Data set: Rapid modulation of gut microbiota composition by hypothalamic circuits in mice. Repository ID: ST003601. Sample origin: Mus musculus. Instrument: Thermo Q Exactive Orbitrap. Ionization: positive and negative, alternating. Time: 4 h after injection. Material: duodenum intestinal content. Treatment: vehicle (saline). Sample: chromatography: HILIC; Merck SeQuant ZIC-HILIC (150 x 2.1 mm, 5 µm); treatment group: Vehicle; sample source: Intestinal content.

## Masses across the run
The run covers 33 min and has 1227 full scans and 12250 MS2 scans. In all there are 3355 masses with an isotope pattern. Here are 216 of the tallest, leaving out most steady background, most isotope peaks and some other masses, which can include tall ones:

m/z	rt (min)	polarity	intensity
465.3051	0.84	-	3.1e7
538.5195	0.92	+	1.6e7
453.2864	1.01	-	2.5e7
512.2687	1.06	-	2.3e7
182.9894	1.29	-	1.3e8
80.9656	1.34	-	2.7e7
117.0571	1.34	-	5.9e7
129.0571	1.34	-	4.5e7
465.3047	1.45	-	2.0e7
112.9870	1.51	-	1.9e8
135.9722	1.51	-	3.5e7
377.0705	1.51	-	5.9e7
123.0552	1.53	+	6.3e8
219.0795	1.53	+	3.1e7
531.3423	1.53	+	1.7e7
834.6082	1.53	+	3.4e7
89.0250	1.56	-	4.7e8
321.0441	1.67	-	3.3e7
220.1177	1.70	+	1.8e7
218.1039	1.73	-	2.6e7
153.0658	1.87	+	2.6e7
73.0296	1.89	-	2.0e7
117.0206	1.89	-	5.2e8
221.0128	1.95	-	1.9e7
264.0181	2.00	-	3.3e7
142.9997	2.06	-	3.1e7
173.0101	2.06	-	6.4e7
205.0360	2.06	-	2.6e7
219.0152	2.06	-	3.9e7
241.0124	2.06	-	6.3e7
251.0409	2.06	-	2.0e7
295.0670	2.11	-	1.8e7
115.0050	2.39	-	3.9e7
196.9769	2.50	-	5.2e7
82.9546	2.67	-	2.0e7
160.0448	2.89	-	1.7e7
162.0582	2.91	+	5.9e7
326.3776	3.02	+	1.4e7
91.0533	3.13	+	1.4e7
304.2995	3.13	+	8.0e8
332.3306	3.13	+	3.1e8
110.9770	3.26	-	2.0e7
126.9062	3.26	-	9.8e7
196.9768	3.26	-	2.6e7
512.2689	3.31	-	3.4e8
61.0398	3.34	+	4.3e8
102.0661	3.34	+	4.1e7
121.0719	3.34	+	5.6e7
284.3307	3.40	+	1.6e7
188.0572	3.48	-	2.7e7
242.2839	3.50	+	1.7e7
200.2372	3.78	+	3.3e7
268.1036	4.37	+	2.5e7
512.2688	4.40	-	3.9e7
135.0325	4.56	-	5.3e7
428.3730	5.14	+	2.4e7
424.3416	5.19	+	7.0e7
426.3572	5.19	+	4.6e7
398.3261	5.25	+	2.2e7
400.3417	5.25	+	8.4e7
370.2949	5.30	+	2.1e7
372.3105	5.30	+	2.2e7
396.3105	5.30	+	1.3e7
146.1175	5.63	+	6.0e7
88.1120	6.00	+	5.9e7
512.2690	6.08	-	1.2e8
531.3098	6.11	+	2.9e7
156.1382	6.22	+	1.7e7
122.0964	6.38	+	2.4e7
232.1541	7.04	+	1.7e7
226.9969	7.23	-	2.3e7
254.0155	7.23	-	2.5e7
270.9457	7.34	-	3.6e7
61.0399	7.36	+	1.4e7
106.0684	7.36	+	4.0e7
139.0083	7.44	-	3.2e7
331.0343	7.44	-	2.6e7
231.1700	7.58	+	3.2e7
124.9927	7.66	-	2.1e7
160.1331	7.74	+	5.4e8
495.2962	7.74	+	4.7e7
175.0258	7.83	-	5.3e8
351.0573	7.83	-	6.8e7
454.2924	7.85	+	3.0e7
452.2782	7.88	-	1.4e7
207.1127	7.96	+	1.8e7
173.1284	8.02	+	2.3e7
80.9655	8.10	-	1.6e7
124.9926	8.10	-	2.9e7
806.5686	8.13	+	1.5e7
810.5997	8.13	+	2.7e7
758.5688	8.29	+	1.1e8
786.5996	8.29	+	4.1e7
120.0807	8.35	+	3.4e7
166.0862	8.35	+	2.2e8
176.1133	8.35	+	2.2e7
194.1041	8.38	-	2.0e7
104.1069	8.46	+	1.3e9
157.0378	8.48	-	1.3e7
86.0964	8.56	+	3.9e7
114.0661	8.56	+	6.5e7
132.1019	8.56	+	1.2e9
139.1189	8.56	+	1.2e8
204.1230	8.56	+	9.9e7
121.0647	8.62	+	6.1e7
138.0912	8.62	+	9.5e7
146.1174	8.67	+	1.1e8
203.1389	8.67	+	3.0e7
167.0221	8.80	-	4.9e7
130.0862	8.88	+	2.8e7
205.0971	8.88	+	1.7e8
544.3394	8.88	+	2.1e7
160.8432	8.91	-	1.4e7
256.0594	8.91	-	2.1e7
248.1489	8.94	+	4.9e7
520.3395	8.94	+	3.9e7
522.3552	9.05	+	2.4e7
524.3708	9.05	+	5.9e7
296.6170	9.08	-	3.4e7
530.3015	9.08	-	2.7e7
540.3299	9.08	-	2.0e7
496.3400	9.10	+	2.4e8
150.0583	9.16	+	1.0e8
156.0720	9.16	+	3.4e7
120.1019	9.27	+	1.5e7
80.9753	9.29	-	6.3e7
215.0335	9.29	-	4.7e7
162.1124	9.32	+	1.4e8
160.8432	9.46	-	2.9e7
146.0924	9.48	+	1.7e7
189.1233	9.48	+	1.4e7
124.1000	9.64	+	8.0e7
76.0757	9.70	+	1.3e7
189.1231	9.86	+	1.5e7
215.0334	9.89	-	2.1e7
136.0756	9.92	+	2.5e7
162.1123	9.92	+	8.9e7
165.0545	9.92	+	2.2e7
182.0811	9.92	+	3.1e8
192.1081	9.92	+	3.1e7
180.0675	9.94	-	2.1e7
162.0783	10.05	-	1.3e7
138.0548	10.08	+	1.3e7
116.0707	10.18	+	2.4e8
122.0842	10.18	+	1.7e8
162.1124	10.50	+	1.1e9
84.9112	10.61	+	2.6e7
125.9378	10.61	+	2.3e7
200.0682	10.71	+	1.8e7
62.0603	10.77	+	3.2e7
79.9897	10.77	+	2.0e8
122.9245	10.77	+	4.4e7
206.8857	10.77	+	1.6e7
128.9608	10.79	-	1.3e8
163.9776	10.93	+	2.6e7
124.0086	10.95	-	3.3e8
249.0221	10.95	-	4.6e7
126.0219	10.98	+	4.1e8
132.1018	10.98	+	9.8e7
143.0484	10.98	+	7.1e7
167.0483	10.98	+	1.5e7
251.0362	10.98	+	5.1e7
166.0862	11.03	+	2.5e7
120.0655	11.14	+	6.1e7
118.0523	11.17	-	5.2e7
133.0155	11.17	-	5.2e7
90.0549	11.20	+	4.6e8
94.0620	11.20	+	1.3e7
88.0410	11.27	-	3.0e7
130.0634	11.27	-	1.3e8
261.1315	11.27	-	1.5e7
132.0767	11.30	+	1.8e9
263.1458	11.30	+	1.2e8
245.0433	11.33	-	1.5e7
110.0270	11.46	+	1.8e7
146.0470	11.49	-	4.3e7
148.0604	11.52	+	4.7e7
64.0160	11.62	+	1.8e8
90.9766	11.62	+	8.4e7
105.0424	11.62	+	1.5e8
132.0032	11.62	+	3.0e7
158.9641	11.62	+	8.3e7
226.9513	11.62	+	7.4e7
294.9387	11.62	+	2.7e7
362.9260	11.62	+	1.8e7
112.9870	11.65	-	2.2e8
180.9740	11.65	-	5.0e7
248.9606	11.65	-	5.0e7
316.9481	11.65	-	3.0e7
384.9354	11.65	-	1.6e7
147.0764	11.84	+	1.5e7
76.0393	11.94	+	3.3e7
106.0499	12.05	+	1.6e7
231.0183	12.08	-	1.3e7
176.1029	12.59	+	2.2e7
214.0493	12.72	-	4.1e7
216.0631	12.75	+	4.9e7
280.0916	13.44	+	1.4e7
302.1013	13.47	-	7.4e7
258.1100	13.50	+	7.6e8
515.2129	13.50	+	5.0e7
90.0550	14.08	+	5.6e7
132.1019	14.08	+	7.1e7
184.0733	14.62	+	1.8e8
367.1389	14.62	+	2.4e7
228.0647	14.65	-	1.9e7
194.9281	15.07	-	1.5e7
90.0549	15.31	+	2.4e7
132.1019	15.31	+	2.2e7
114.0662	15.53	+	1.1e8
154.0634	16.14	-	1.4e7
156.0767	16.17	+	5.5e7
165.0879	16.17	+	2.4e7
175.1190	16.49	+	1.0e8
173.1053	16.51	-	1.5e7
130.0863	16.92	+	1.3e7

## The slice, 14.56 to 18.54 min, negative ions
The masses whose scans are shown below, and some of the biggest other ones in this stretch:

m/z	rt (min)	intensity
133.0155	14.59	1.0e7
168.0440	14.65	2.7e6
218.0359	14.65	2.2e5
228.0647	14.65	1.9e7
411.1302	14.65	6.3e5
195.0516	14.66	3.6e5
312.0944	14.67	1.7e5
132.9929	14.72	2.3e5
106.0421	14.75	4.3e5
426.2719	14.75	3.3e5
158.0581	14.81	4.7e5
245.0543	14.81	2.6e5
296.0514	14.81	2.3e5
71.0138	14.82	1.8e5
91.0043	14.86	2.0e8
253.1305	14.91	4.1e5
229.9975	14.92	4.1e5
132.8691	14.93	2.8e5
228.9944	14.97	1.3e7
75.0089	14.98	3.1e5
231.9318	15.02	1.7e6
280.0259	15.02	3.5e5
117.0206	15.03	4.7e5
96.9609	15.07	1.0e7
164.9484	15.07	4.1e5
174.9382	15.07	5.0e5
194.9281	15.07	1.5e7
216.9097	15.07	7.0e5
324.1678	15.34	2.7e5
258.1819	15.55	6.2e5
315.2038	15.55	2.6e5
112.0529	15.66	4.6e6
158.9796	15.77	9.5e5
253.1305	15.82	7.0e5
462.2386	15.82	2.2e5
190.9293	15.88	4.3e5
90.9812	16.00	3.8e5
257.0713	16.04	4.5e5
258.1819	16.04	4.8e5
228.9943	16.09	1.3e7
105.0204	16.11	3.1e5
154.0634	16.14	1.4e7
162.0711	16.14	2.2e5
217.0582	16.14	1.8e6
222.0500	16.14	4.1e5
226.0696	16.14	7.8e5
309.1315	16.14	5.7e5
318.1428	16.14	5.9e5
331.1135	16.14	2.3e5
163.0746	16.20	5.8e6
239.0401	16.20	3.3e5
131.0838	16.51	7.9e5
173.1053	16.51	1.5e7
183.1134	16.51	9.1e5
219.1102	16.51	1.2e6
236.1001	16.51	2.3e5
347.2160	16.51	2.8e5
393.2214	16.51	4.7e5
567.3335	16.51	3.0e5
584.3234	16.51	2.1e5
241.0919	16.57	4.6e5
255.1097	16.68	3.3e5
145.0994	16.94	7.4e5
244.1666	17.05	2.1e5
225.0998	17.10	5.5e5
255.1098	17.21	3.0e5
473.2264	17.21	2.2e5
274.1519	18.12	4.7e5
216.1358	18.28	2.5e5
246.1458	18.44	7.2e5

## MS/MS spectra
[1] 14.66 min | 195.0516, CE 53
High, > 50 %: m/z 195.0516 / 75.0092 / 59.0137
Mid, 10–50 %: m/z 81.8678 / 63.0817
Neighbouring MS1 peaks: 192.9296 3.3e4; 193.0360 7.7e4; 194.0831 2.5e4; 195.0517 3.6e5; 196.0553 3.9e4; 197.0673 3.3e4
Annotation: [M-H]- of C6H12O7; a weak lead is Gluconic acid, O=C(O)C(O)C(O)C(O)C(O)CO or something close to it. This scan alone may not settle the call. Estimated probability 0.59.
Peak formulas, by exact mass:
- 195.0516: C6H11O7- (precursor)
- 75.0092: C2H3O3-
- 59.0137: C2H3O2-
Ranked candidates for C6H12O7 [M-H]-:
- Gluconic acid, O=C(O)C(O)C(O)C(O)C(O)CO, p=0.35
- 6-(hydroxymethyl)oxane-2,2,3,4,5-pentol, OCC1OC(O)(O)C(O)C(O)C1O, p=0.04
- 2-[(1R)-1,2-dihydroxyethoxy]-3,4-dihydroxybutanoic acid, O=C(O)C(OC(O)CO)C(O)CO, p=0.04
- 2-hydroperoxy-6-(hydroxymethyl)oxane-3,4,5-triol, OCC1OC(OO)C(O)C(O)C1O, p=0.03
- not listed, p=0.54

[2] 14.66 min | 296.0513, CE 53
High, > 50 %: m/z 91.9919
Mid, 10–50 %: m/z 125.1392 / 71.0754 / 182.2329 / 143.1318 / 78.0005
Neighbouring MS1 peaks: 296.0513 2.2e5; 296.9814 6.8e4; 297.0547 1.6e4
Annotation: Best ion formula, uncertain: C7H16NNaO8P-. This ion alone may not settle the call. Some main peaks are unassigned, so the spectrum may be mixed.

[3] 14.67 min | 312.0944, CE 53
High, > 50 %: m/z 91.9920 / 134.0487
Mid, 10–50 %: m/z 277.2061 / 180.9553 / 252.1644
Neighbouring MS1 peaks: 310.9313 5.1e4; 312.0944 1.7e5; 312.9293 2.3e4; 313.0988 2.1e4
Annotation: Best ion formula, uncertain: C11H14N5O6-. This scan alone may not settle the call. Some main peaks are unassigned, so the spectrum may be mixed.

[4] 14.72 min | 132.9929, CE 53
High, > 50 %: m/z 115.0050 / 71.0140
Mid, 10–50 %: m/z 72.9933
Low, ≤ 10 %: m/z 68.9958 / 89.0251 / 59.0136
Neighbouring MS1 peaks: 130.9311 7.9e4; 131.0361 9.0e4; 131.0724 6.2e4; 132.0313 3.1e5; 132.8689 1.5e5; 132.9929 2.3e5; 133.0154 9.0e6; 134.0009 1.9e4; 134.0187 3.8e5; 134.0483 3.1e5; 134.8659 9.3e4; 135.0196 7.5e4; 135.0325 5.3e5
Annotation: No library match. Formula: undetermined. Small ions: 71.0140 C3H3O2-. The spectrum may be mixed.

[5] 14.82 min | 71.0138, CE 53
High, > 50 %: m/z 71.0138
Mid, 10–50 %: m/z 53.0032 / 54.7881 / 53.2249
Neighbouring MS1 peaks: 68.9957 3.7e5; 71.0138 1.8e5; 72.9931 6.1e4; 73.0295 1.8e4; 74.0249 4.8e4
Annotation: Best ion formula, uncertain: C3H3O2-. This scan alone may not settle the call.

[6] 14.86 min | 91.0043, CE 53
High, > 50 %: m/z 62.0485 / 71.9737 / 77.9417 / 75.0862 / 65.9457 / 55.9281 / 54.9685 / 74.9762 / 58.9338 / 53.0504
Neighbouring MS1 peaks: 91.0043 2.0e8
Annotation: Reads as inorganic or metal-containing ion. Estimated probability 0.65.

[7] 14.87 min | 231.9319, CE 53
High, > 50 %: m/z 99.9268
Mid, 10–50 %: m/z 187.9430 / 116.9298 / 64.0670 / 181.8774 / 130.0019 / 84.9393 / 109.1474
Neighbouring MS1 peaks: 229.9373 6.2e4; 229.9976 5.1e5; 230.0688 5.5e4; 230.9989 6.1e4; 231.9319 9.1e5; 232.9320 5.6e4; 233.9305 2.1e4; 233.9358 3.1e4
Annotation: Reads as inorganic or metal-containing ion. Estimated probability 0.80.

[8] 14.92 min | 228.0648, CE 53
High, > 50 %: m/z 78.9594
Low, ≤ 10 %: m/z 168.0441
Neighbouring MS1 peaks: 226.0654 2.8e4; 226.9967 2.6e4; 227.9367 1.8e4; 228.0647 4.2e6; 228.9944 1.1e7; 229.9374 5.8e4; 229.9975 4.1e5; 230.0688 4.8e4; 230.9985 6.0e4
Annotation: [M+HCOO]- of C5H14NO4P, probably Phosphocholine, C[N+](C)(C)CCOP(=O)([O-])O. This scan alone may not settle the call. Estimated probability 0.80.
Peak formulas, by exact mass:
- 168.0441: C4H11NO4P-
- 78.9594: O3P- metaphosphate
Ranked candidates:
- Phosphocholine, C[N+](C)(C)CCOP(=O)([O-])O as [M+HCOO]-, p=0.80
- Demanyl phosphate, CN(C)CCOP(=O)(O)O as [M+CH3COO]-, p=0.03
- not listed, p=0.17

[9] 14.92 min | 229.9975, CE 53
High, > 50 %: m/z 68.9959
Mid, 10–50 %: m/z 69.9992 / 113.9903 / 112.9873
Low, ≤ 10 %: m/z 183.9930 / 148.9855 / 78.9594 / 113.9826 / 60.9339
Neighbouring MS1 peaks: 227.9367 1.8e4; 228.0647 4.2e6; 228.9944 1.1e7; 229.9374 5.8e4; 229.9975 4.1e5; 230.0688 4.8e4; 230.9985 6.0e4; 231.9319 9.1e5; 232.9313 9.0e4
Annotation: Best ion formula, uncertain: C4H3F6O4-. The selected precursor is its M+1 isotope peak. Estimated probability 0.82.

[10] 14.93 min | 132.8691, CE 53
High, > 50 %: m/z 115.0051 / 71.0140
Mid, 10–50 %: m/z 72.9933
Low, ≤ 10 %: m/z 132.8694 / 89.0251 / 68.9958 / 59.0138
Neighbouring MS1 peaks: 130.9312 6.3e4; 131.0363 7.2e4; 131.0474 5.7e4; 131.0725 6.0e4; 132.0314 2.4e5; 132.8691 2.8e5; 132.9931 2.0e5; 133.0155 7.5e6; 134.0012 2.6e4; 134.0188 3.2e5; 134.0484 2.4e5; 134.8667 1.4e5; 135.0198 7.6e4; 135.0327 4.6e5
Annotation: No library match. Formula: undetermined. The spectrum may be mixed.

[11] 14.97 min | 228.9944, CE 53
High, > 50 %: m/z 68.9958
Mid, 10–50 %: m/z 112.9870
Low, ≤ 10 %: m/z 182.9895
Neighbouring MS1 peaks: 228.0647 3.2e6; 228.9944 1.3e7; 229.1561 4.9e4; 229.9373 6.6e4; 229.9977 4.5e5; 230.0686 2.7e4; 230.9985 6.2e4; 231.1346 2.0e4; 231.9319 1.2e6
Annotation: Best ion formula, uncertain: C4H3F6O4-. Estimated probability 0.84.
Peak formulas, by exact mass:
- 182.9895: C3HF6O2-
- 68.9958: CF3-

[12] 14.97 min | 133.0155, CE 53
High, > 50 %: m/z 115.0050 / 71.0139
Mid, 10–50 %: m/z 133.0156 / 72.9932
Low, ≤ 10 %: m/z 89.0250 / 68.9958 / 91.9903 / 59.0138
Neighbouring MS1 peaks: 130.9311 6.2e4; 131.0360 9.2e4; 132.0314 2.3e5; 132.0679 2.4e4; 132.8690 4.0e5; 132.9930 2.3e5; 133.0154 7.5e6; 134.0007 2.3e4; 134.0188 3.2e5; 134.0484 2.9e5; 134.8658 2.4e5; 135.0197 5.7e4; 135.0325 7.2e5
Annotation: Best ion formula, uncertain: C5HN4O-. This scan alone may not settle the call.

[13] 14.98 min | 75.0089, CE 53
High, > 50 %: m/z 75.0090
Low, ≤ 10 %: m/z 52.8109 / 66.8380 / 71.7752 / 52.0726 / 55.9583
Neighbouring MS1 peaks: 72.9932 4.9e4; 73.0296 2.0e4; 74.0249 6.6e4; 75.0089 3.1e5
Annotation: Best ion formula, uncertain: C2H3O3-. May be an in-source fragment.

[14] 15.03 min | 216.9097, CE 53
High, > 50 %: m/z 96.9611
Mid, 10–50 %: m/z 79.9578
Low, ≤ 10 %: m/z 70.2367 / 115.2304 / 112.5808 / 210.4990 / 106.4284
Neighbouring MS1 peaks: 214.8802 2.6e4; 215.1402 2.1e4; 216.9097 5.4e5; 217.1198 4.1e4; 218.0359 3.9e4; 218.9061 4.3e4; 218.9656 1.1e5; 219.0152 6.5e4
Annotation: Reads as inorganic or metal-containing ion. This scan alone may not settle the call. Estimated probability 0.78.

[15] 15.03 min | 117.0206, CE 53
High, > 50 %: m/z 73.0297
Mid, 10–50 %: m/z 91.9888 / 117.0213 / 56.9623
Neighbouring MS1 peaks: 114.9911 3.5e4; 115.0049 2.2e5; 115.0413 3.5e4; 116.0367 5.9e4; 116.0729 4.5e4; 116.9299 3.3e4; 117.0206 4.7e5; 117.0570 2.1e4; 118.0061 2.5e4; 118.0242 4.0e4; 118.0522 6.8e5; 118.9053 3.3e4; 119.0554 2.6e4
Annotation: Best ion formula, uncertain: C5HN4-. This ion alone may not settle the call.

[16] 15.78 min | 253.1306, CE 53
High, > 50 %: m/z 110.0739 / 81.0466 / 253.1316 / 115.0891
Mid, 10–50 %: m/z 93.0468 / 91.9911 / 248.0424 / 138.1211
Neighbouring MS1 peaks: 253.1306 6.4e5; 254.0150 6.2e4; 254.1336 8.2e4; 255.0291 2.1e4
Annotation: Ion C11H17N4O3-, likely [M-H]- of C11H18N4O3; structure open. Estimated probability 0.98. Class: Carboxylic acids and derivatives.
Peak formulas, by exact mass:
- 253.1316: C11H17N4O3- (precursor)
- 93.0468: C5H5N2-
- 81.0466: C4H5N2-
Ranked candidates for C11H18N4O3 [M-H]-:
- valylhistidine, CC(C)C(N)C(=O)NC(Cc1cnc[nH]1)C(=O)O, p=0.48
- not listed, p=0.52

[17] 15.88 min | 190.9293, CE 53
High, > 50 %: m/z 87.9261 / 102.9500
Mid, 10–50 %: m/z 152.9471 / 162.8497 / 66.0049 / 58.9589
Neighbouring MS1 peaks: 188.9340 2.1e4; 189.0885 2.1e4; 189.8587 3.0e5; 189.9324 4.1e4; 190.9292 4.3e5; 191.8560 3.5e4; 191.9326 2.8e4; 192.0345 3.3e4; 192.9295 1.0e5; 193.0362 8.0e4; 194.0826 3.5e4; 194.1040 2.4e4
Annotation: Reads as inorganic or metal-containing ion. This scan alone may not settle the call. Estimated probability 0.78.

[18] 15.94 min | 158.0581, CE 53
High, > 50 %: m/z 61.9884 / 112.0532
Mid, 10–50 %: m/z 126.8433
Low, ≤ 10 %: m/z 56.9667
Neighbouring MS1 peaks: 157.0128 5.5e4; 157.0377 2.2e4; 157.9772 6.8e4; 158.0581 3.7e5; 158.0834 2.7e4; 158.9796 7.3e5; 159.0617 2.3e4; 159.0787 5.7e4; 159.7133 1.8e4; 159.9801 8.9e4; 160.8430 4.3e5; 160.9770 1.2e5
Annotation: Best ion formula, uncertain: C3H13NO4P-. This scan alone may not settle the call.

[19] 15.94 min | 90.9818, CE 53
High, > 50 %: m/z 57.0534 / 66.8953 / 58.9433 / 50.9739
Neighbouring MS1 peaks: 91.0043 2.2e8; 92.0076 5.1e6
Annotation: Reads as inorganic or metal-containing ion. Estimated probability 0.65. The spectrum may be mixed.

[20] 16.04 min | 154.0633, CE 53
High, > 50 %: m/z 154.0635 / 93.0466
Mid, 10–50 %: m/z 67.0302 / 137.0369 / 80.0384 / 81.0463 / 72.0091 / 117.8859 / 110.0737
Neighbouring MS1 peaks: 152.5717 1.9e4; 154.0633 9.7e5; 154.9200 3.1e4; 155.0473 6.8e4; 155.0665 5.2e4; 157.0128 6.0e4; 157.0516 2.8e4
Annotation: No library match. Formula: undetermined. Losses from the precursor: NH3 to 137.0369, CO2 to 110.0737. Small ions: 81.0463 C4H5N2-, 72.0091 C2H2NO2-, 67.0302 C3H3N2-.

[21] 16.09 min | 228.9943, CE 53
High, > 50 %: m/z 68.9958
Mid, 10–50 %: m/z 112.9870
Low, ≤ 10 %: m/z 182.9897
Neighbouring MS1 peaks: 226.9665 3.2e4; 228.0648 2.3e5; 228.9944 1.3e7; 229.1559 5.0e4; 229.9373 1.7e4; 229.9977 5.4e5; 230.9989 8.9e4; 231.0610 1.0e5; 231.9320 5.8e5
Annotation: Ion formula C4H3F6O4-; adduct and structure open. Estimated probability 0.99.
Peak formulas, by exact mass:
- 182.9897: C3HF6O2-
- 68.9958: CF3-

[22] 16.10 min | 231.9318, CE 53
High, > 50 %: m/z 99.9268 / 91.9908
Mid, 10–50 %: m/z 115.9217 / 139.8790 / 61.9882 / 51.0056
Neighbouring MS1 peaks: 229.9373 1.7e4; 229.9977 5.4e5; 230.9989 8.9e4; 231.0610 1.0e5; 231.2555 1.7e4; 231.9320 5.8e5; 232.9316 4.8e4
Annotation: Reads as inorganic or metal-containing ion. This scan alone may not settle the call. Estimated probability 0.78.

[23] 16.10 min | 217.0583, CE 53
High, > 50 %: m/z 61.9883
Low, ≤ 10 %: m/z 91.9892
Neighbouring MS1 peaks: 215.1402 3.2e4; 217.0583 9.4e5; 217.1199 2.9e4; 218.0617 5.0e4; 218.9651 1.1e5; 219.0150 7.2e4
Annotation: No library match. Candidate ion formulas, none certain: C6H9N4O5-, score 0.22.

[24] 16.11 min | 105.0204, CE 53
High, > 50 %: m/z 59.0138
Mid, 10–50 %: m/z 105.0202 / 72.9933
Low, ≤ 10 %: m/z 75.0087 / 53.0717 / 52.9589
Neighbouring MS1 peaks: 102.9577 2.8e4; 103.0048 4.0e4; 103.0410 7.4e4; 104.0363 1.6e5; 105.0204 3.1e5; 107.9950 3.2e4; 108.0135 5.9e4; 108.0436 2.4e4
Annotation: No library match. Formula: undetermined. Losses from the precursor: CH4O to 72.9933. Small ions: 75.0087 C2H3O3-, 72.9933 C2HO3-, 59.0138 C2H3O2-.

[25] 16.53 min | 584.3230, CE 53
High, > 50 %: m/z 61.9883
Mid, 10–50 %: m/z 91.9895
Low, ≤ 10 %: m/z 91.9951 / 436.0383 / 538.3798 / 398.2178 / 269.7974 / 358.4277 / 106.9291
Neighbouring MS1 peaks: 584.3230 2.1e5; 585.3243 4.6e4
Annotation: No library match. Candidate ion formulas, none certain: C33H46NO8-, score 0.37.

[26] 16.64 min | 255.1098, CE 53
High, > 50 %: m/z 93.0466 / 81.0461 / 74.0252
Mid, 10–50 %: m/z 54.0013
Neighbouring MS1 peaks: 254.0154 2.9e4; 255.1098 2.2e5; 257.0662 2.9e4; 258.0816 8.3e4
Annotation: Ion C10H15N4O4-, likely [M-H]- of C10H16N4O4; structure open. Estimated probability 0.98. Class: Carboxylic acids and derivatives.
Peak formulas, by exact mass:
- 93.0466: C5H5N2-
- 81.0461: C4H5N2-
- 74.0252: C2H4NO2-
Ranked candidates for C10H16N4O4 [M-H]-:
- Histidylthreonine, CC(O)C(NC(=O)C(N)Cc1c[nH]cn1)C(=O)O, p=0.17
- not listed, p=0.83

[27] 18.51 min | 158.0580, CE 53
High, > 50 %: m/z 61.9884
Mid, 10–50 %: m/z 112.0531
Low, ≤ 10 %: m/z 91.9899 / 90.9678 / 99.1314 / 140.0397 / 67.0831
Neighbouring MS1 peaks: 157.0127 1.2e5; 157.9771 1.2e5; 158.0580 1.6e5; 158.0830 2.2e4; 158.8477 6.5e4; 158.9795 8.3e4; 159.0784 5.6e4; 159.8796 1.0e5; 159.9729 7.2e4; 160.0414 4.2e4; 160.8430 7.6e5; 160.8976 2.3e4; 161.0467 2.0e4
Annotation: Best ion formula, uncertain: C3H13NO4P-.

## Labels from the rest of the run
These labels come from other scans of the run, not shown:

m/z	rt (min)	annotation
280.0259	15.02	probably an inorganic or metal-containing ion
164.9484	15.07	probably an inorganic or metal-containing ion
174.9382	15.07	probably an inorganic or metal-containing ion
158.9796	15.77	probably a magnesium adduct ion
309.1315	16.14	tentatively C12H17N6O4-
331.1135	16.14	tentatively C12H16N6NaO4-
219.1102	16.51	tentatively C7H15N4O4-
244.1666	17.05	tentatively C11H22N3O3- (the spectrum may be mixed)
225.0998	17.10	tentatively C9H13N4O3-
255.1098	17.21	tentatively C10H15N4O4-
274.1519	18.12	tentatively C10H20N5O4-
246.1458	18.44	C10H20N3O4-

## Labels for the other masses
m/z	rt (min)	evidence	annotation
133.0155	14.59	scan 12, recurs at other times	tentatively C5HN4O- (perhaps background, or a peak's tail)
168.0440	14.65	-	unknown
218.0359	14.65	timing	probably [M+Cl]- of the molecule that gives 228.0647 (likely Phosphocholine)
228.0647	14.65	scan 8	likely Phosphocholine, C5H14NO4P [M+HCOO]-
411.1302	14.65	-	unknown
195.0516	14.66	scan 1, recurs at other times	tentatively Gluconic acid or an isomer, C6H12O7 [M-H]- (perhaps background, or a peak's tail)
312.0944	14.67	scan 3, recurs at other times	tentatively C11H14N5O6- (the spectrum may be mixed) (perhaps background, or a peak's tail)
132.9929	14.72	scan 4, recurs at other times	unknown (perhaps background, or a peak's tail)
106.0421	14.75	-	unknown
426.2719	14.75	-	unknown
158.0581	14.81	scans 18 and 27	tentatively C3H13NO4P-
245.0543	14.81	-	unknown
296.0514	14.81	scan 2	tentatively C7H16NNaO8P- (the spectrum may be mixed)
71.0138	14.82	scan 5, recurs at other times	tentatively C3H3O2- (perhaps background, or a peak's tail)
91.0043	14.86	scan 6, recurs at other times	probably an inorganic or metal-containing ion (perhaps background, or a peak's tail)
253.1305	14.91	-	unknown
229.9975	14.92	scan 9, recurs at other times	perhaps an isotope peak of C4H3F6O4- (perhaps background, or a peak's tail)
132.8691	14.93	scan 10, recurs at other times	unknown (perhaps background, or a peak's tail)
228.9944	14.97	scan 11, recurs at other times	tentatively C4H3F6O4- (perhaps background, or a peak's tail)
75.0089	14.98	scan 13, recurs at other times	tentatively C2H3O3- (perhaps background, or a peak's tail)
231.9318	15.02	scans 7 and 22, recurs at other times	probably an inorganic or metal-containing ion (perhaps background, or a peak's tail)
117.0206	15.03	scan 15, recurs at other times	tentatively C5HN4- (perhaps background, or a peak's tail)
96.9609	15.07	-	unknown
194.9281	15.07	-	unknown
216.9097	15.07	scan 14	probably an inorganic or metal-containing ion
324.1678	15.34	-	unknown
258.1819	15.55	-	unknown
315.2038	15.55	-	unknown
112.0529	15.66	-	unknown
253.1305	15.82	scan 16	probably C11H18N4O3 [M-H]-
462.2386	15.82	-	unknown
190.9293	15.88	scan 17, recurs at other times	probably an inorganic or metal-containing ion (perhaps background, or a peak's tail)
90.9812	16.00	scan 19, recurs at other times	probably an inorganic or metal-containing ion (perhaps background, or a peak's tail)
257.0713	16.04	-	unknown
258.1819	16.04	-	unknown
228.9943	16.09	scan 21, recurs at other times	C4H3F6O4- (perhaps background, or a peak's tail)
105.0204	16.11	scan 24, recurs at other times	unknown (perhaps background, or a peak's tail)
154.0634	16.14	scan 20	unknown
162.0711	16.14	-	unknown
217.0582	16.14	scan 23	unknown
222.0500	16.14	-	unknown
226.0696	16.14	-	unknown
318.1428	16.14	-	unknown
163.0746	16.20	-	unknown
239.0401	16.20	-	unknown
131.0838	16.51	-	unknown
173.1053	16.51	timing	probably [M-H]- of the molecule that gives 219.1102 (tentatively C6H14N4O2)
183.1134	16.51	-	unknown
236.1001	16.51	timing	probably [M+NO3]- of the molecule that gives 219.1102 (tentatively C6H14N4O2)
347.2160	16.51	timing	probably [2M-H]- of the molecule that gives 219.1102 (tentatively C6H14N4O2)
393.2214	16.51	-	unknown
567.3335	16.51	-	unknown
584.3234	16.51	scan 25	unknown
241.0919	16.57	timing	probably [M-H+HCOONa]- of the molecule that gives 219.1102 (tentatively C6H14N4O2)
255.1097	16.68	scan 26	probably C10H16N4O4 [M-H]-
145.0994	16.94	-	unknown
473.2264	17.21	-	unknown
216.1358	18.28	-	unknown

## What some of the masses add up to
- At 14.65 min, 2 masses probably come from one molecule, likely Phosphocholine (C5H14NO4P): 228.0647 [M+HCOO]- and 218.0359 [M+Cl]-.
- At 16.51 min, 5 masses probably come from one molecule, C6H14N4O2: 219.1102 [M+HCOO]-, 173.1053 [M-H]-, 236.1001 [M+NO3]-, 241.0919 [M-H+HCOONa]- and 347.2160 [2M-H]-.